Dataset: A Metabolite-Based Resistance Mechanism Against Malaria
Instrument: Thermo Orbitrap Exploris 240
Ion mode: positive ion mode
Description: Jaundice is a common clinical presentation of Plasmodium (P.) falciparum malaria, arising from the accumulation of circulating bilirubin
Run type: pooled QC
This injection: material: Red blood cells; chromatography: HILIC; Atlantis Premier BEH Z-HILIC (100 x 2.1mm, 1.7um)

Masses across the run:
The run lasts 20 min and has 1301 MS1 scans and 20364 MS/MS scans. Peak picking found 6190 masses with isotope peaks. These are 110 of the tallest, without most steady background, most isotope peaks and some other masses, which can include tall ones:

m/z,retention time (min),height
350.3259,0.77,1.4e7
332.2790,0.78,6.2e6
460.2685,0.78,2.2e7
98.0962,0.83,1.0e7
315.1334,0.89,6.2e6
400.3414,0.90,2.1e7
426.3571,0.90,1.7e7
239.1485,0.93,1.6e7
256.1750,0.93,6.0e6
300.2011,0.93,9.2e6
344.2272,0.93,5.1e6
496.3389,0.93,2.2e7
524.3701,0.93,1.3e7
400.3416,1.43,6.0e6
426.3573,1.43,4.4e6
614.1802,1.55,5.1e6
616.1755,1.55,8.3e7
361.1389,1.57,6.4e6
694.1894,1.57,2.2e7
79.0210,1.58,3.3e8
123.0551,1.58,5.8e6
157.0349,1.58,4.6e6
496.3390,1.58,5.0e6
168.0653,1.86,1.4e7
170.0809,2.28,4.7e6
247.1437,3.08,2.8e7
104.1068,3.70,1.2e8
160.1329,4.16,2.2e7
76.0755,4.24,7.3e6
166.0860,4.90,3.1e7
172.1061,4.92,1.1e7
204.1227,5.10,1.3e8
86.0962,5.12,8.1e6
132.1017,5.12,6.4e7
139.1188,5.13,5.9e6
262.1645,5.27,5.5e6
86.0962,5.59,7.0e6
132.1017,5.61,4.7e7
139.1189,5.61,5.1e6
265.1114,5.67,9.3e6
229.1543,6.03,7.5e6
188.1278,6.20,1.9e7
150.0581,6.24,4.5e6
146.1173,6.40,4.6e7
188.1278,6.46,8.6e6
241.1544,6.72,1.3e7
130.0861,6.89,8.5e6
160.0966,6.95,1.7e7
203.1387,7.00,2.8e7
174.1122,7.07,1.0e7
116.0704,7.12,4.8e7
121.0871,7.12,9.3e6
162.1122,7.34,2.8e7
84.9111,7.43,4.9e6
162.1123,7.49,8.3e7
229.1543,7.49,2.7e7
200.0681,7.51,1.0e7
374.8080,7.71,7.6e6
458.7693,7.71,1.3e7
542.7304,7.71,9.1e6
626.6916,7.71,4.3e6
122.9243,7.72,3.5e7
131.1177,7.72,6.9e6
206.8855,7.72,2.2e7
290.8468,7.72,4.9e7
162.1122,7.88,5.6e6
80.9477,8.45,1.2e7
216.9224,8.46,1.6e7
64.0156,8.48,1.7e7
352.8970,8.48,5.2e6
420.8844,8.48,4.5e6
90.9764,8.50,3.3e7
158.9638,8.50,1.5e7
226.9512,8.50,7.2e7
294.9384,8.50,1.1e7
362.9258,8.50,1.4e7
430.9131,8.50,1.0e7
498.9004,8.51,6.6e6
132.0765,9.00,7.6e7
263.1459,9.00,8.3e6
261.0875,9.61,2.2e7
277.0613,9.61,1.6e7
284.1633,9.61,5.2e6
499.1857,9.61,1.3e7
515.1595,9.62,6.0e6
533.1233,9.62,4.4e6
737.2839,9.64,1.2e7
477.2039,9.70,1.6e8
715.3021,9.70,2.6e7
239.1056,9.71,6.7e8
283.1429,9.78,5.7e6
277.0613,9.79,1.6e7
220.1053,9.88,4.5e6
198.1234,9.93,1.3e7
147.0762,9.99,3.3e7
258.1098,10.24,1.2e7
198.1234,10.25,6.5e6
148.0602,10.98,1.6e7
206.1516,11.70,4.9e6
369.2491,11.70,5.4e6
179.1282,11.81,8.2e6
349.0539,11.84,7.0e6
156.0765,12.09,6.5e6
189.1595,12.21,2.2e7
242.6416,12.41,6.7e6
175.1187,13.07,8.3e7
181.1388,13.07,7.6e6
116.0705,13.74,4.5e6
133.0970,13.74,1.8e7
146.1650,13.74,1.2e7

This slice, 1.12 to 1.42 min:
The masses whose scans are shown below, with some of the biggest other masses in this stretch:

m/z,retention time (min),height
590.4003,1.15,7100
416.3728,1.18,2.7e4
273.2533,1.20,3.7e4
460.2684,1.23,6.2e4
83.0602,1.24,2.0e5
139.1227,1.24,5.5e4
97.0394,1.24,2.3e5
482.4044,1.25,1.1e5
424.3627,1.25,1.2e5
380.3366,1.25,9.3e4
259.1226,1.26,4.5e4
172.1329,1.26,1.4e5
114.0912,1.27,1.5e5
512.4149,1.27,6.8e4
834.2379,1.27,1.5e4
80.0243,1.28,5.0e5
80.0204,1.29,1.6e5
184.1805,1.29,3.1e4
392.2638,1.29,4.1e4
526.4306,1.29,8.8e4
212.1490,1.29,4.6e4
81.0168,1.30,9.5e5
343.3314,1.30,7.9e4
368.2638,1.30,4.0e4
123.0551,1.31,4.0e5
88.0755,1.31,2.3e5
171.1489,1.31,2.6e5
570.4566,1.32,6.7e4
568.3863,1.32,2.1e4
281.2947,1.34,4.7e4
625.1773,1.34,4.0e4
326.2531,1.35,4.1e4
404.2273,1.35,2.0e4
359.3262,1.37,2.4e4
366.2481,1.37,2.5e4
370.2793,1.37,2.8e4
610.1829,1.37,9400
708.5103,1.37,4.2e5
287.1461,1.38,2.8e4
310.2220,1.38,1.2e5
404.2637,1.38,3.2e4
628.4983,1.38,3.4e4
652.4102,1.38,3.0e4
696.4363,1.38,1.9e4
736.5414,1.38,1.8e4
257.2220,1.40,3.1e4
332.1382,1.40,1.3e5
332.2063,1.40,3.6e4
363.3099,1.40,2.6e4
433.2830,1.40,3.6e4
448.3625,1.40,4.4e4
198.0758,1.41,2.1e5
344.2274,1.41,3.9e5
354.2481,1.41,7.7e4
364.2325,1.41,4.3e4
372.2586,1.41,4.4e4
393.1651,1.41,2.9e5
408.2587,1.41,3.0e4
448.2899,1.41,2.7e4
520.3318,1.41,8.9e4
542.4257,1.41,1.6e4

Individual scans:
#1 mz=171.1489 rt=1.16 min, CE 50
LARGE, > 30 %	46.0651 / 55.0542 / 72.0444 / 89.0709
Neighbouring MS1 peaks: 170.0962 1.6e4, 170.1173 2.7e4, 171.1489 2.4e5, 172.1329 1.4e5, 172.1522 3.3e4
Likely formula C9H18N2O ([M+H]+, ion C9H19N2O+). Likely class: Organic carbonic acids and derivatives.
Candidates for C9H18N2O [M+H]+, with the chance of each:
- 3-Cyclohexyl-1,1-dimethylurea, CN(C)C(=O)NC1CCCCC1, p=0.19
- not listed, p=0.81
Peak assignments:
- 89.0709 C3H9N2O+ loss of C6H10
- 72.0444 C3H6NO+ loss of C6H13N
- 55.0542 C4H7+
- 46.0651 C2H8N+

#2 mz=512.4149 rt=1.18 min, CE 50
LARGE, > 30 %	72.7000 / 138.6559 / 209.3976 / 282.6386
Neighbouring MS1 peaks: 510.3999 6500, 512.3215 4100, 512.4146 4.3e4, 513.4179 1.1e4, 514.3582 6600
Best ion formula, uncertain: C26H58NO8+. A better scan would help confirm this. Some main peaks are unassigned, so the spectrum may be mixed.

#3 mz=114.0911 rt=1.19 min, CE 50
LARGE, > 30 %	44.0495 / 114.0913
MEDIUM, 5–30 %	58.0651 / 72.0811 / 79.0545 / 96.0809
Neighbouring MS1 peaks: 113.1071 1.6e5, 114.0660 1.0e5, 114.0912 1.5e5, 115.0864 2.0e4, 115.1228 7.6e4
The ion is C6H12NO+.
Peak assignments:
- 114.0913 C6H12NO+ precursor
- 96.0809 C6H10N+ loss of H2O
- 79.0545 C6H7+ loss of H2O + NH3
- 72.0811 C4H10N+ loss of C2H2O
- 58.0651 C3H8N+ loss of C3H4O
- 44.0495 C2H6N+ loss of C4H6O

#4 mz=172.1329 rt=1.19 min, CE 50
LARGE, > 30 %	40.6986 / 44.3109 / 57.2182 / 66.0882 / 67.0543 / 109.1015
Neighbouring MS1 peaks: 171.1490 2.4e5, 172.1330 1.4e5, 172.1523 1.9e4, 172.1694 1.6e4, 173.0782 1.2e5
The ion is C9H18NO2+.
Peak assignments:
- 109.1015 C8H13+ loss of CH5NO2
- 67.0543 C5H7+

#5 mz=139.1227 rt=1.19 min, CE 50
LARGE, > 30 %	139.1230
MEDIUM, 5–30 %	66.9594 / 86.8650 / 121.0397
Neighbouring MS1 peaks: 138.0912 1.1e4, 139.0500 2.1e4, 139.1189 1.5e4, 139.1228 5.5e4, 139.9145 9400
Best ion formula, uncertain: C8H15N2+.

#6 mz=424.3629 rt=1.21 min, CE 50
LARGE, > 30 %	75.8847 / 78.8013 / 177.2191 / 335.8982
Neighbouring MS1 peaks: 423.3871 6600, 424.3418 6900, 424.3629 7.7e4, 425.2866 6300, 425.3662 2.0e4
Best ion formula, uncertain: C22H50NO6+. A better scan would help confirm this. Some main peaks are unassigned, so the spectrum may be mixed.

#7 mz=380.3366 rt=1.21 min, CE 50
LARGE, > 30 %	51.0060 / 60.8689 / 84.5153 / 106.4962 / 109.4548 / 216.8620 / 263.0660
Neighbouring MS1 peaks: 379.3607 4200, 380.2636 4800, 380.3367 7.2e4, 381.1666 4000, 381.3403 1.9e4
Best ion formula, uncertain: C20H46NO5+. Another ion of the same compound would help confirm this. Some main peaks are unassigned, so the spectrum may be mixed.

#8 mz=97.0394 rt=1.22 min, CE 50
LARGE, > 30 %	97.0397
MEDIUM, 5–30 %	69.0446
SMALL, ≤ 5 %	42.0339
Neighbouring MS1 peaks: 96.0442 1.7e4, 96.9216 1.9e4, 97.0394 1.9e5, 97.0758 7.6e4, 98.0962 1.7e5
Likely formula C4H4N2O ([M+H]+, ion C4H5N2O+).
Candidates for C4H4N2O [M+H]+, with the chance of each:
- 1H-imidazole-5-carbaldehyde, O=Cc1cnc[nH]1, p=0.49
- not listed, p=0.51
Peak assignments:
- 97.0397 C4H5N2O+ precursor
- 69.0446 C3H5N2+ loss of CO
- 42.0339 C2H4N+ loss of C2HNO

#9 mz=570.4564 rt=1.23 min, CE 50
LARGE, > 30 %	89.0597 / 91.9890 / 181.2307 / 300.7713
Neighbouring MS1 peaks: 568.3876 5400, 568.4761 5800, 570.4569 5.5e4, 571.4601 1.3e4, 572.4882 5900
[M+NH4]+ of C29H60O9; a weak lead is CCCCCCCCCCCCCOCCOCCOCCOCCOCCOCCOCCOCCO or something close to it. A better scan would help confirm this.
Peak assignments:
- 89.0597 C4H9O2+

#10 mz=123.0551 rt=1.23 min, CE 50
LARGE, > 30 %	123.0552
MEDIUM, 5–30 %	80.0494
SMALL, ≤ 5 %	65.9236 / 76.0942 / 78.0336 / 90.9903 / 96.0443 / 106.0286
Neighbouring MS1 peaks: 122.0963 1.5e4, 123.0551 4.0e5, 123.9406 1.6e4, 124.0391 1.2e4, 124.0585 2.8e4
Likely Nicotinamide, NC(=O)c1cccnc1 or a close isomer (C6H6N2O, [M+H]+). Likely class: Pyridines and derivatives.
Candidates for C6H6N2O [M+H]+, with the chance of each:
- Nicotinamide, NC(=O)c1cccnc1, p=0.44
- not listed, p=0.56
Peak assignments:
- 123.0552 C6H7N2O+ precursor
- 106.0286 C6H4NO+ loss of NH3
- 96.0443 C5H6NO+ loss of HCN
- 80.0494 C5H6N+ loss of HNCO
- 78.0336 C5H4N+ loss of CH3NO

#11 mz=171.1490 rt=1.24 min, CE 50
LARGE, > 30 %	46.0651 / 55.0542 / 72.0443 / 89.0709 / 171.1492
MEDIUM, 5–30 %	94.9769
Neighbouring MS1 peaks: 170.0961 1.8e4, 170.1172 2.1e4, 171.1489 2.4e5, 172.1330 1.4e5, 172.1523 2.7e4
Best structure, with high confidence: 3-Cyclohexyl-1,1-dimethylurea, CN(C)C(=O)NC1CCCCC1 (C9H18N2O, [M+H]+).
Candidates for C9H18N2O [M+H]+, with the chance of each:
- 3-Cyclohexyl-1,1-dimethylurea, CN(C)C(=O)NC1CCCCC1, p=0.91
- not listed, p=0.09
Peak assignments:
- 171.1492 C9H19N2O+ precursor
- 89.0709 C3H9N2O+ loss of C6H10
- 72.0443 C3H6NO+ loss of C6H13N
- 55.0542 C4H7+
- 46.0651 C2H8N+

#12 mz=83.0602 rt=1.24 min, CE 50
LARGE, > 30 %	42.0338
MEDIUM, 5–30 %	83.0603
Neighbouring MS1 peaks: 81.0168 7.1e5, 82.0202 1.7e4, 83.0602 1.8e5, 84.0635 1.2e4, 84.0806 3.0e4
The ion is C4H7N2+. A better scan would help confirm this.
Peak assignments:
- 83.0603 C4H7N2+ precursor
- 42.0338 C2H4N+ loss of C2H3N

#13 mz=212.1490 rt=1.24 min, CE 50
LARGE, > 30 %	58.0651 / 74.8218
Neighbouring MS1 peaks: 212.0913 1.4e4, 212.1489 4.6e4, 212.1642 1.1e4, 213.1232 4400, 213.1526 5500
Best ion formula, uncertain: C8H22NO5+. A better scan would help confirm this.
Peak assignments:
- 58.0651 C3H8N+

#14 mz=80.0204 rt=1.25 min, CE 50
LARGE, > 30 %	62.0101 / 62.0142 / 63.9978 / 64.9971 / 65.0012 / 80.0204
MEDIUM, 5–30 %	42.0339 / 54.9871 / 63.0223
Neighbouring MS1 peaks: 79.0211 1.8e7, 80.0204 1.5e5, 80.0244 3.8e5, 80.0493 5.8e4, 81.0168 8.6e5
Mass differences fit H2O to 62.0101. No formula scored well. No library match. The spectrum may be mixed.

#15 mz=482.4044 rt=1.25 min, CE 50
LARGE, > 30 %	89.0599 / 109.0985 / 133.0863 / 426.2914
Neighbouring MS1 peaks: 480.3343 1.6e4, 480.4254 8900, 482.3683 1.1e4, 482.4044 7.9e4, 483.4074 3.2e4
Likely formula C25H52O7 ([M+NH4]+, ion C25H56NO7+). A better scan would help confirm this.
Candidates for C25H52O7 [M+NH4]+, with the chance of each:
- CCCCCCCCCCCCCOCCOCCOCCOCCOCCOCCO, p=0.23
- CC(C)CCCCCCCCCCOCCOCCOCCOCCOCCOCCO, p=0.04
- not listed, p=0.73

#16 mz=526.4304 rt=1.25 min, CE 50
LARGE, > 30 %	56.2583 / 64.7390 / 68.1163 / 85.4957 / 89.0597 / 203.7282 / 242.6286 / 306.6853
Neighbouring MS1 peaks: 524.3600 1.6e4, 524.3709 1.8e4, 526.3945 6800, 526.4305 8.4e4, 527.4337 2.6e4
The ion is C27H60NO8+. A better scan would help confirm this. Some main peaks are unassigned, so the spectrum may be mixed.

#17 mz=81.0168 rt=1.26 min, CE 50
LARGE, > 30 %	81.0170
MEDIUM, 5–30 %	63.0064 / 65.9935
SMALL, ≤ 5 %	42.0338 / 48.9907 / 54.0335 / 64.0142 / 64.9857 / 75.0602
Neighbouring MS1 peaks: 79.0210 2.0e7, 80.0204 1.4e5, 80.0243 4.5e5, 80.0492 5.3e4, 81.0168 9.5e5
Mass differences fit H2O to 63.0064. No formula scored well. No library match.

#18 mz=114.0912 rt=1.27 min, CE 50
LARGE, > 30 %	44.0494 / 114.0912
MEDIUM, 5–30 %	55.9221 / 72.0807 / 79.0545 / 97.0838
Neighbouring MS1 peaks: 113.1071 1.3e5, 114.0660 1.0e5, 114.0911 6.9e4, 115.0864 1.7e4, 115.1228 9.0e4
Likely formula C6H11NO ([M+H]+, ion C6H12NO+). The spectrum may be mixed.
Candidates for C6H11NO [M+H]+, with the chance of each:
- 1-(2,3-dimethylaziridin-1-yl)ethanone, CC(=O)N1C(C)C1C, p=0.28
- 1-(2,2-dimethylaziridin-1-yl)ethanone, CC(=O)N1CC1(C)C, p=0.07
- not listed, p=0.65
Peak assignments:
- 114.0912 C6H12NO+ precursor
- 79.0545 C6H7+ loss of H2O + NH3
- 72.0807 C4H10N+ loss of C2H2O
- 44.0494 C2H6N+ loss of C4H6O

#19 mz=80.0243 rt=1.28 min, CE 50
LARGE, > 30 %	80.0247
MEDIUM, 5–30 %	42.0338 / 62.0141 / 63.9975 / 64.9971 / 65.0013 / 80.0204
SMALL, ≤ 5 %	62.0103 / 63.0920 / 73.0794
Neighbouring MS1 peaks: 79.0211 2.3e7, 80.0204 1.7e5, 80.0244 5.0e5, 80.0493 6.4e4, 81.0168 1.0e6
The ion is C2H7OS+. What was isolated is the M+1 isotope of that ion.

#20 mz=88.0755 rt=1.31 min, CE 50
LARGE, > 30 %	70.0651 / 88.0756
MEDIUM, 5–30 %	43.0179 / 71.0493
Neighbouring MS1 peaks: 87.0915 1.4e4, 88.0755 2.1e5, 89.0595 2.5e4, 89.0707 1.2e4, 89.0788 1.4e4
Likely formula C4H9NO ([M+H]+, ion C4H10NO+).
Candidates for C4H9NO [M+H]+, with the chance of each:
- 3-aminobutan-2-one, CC(=O)C(C)N, p=0.23
- 4-iminobutan-2-ol, CC(O)CC=N, p=0.03
- not listed, p=0.74
Peak assignments:
- 88.0756 C4H10NO+ precursor
- 71.0493 C4H7O+ loss of NH3
- 70.0651 C4H8N+ loss of H2O
- 43.0179 C2H3O+ loss of C2H7N

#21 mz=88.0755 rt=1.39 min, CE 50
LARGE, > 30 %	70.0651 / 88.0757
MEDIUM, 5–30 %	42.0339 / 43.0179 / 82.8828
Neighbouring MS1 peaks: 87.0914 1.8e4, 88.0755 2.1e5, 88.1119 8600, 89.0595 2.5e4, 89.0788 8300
Likely formula C4H9NO ([M+H]+, ion C4H10NO+).
Candidates for C4H9NO [M+H]+, with the chance of each:
- Dimethylacetamide, CC(=O)N(C)C, p=0.15
- N-ethylacetamide, CCNC(C)=O, p=0.06
- 2-(1-Aziridinyl)ethanol, OCCN1CC1, p=0.04
- not listed, p=0.75
Peak assignments:
- 88.0757 C4H10NO+ precursor
- 70.0651 C4H8N+ loss of H2O
- 43.0179 C2H3O+ loss of C2H7N
- 42.0339 C2H4N+ loss of C2H6O

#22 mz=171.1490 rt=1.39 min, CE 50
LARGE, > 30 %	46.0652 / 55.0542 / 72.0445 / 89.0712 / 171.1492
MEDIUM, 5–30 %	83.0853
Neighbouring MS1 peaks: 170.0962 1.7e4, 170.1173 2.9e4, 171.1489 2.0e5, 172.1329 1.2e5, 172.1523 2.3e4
Best structure, with high confidence: 3-Cyclohexyl-1,1-dimethylurea, CN(C)C(=O)NC1CCCCC1 (C9H18N2O, [M+H]+).
Candidates for C9H18N2O [M+H]+, with the chance of each:
- 3-Cyclohexyl-1,1-dimethylurea, CN(C)C(=O)NC1CCCCC1, p=0.92
- not listed, p=0.08
Peak assignments:
- 171.1492 C9H19N2O+ precursor
- 89.0712 C3H9N2O+ loss of C6H10
- 83.0853 C6H11+ (piece *C1CCCCC1)
- 72.0445 C3H6NO+ loss of C6H13N
- 55.0542 C4H7+
- 46.0652 C2H8N+

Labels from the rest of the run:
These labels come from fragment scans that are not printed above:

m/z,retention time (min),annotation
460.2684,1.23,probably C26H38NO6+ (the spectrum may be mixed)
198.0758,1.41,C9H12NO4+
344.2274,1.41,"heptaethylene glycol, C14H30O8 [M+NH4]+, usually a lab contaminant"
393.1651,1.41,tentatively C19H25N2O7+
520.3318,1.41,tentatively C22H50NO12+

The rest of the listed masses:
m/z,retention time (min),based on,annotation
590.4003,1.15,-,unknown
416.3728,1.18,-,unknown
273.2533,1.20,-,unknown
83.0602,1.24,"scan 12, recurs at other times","probably C4H7N2+ (perhaps background, or a peak's tail)"
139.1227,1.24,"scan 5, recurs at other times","tentatively C8H15N2+ (perhaps background, or a peak's tail)"
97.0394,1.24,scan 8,probably C4H4N2O [M+H]+
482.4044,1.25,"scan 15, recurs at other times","probably C25H52O7 [M+NH4]+ (perhaps background, or a peak's tail)"
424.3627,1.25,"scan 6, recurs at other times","tentatively C22H50NO6+ (the spectrum may be mixed) (perhaps background, or a peak's tail)"
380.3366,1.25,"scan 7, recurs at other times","tentatively C20H46NO5+ (the spectrum may be mixed) (perhaps background, or a peak's tail)"
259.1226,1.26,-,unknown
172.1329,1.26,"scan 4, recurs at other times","C9H18NO2+ (perhaps background, or a peak's tail)"
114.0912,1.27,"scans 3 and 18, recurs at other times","probably C6H11NO [M+H]+ (the spectrum may be mixed) (perhaps background, or a peak's tail)"
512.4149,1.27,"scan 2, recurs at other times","tentatively C26H58NO8+ (the spectrum may be mixed) (perhaps background, or a peak's tail)"
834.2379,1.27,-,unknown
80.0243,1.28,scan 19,perhaps an isotope peak of C2H7OS+
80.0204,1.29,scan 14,unknown
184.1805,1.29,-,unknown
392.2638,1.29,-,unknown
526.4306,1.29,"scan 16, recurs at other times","probably C27H60NO8+ (the spectrum may be mixed) (perhaps background, or a peak's tail)"
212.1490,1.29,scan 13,tentatively C8H22NO5+
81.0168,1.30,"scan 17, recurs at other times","unknown (perhaps background, or a peak's tail)"
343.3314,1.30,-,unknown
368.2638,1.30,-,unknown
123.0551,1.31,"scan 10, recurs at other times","likely Nicotinamide or an isomer, C6H6N2O [M+H]+ (perhaps background, or a peak's tail)"
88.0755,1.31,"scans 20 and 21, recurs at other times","probably C4H9NO [M+H]+ (perhaps background, or a peak's tail)"
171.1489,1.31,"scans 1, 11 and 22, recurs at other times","3-Cyclohexyl-1,1-dimethylurea, C9H18N2O [M+H]+ (perhaps background, or a peak's tail)"
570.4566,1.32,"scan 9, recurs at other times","tentatively CCCCCCCCCCCCCOCCOCCOCCOCCOCCOCCOCCOCCO or an isomer, C29H60O9 [M+NH4]+, usually a lab contaminant (perhaps background, or a peak's tail)"
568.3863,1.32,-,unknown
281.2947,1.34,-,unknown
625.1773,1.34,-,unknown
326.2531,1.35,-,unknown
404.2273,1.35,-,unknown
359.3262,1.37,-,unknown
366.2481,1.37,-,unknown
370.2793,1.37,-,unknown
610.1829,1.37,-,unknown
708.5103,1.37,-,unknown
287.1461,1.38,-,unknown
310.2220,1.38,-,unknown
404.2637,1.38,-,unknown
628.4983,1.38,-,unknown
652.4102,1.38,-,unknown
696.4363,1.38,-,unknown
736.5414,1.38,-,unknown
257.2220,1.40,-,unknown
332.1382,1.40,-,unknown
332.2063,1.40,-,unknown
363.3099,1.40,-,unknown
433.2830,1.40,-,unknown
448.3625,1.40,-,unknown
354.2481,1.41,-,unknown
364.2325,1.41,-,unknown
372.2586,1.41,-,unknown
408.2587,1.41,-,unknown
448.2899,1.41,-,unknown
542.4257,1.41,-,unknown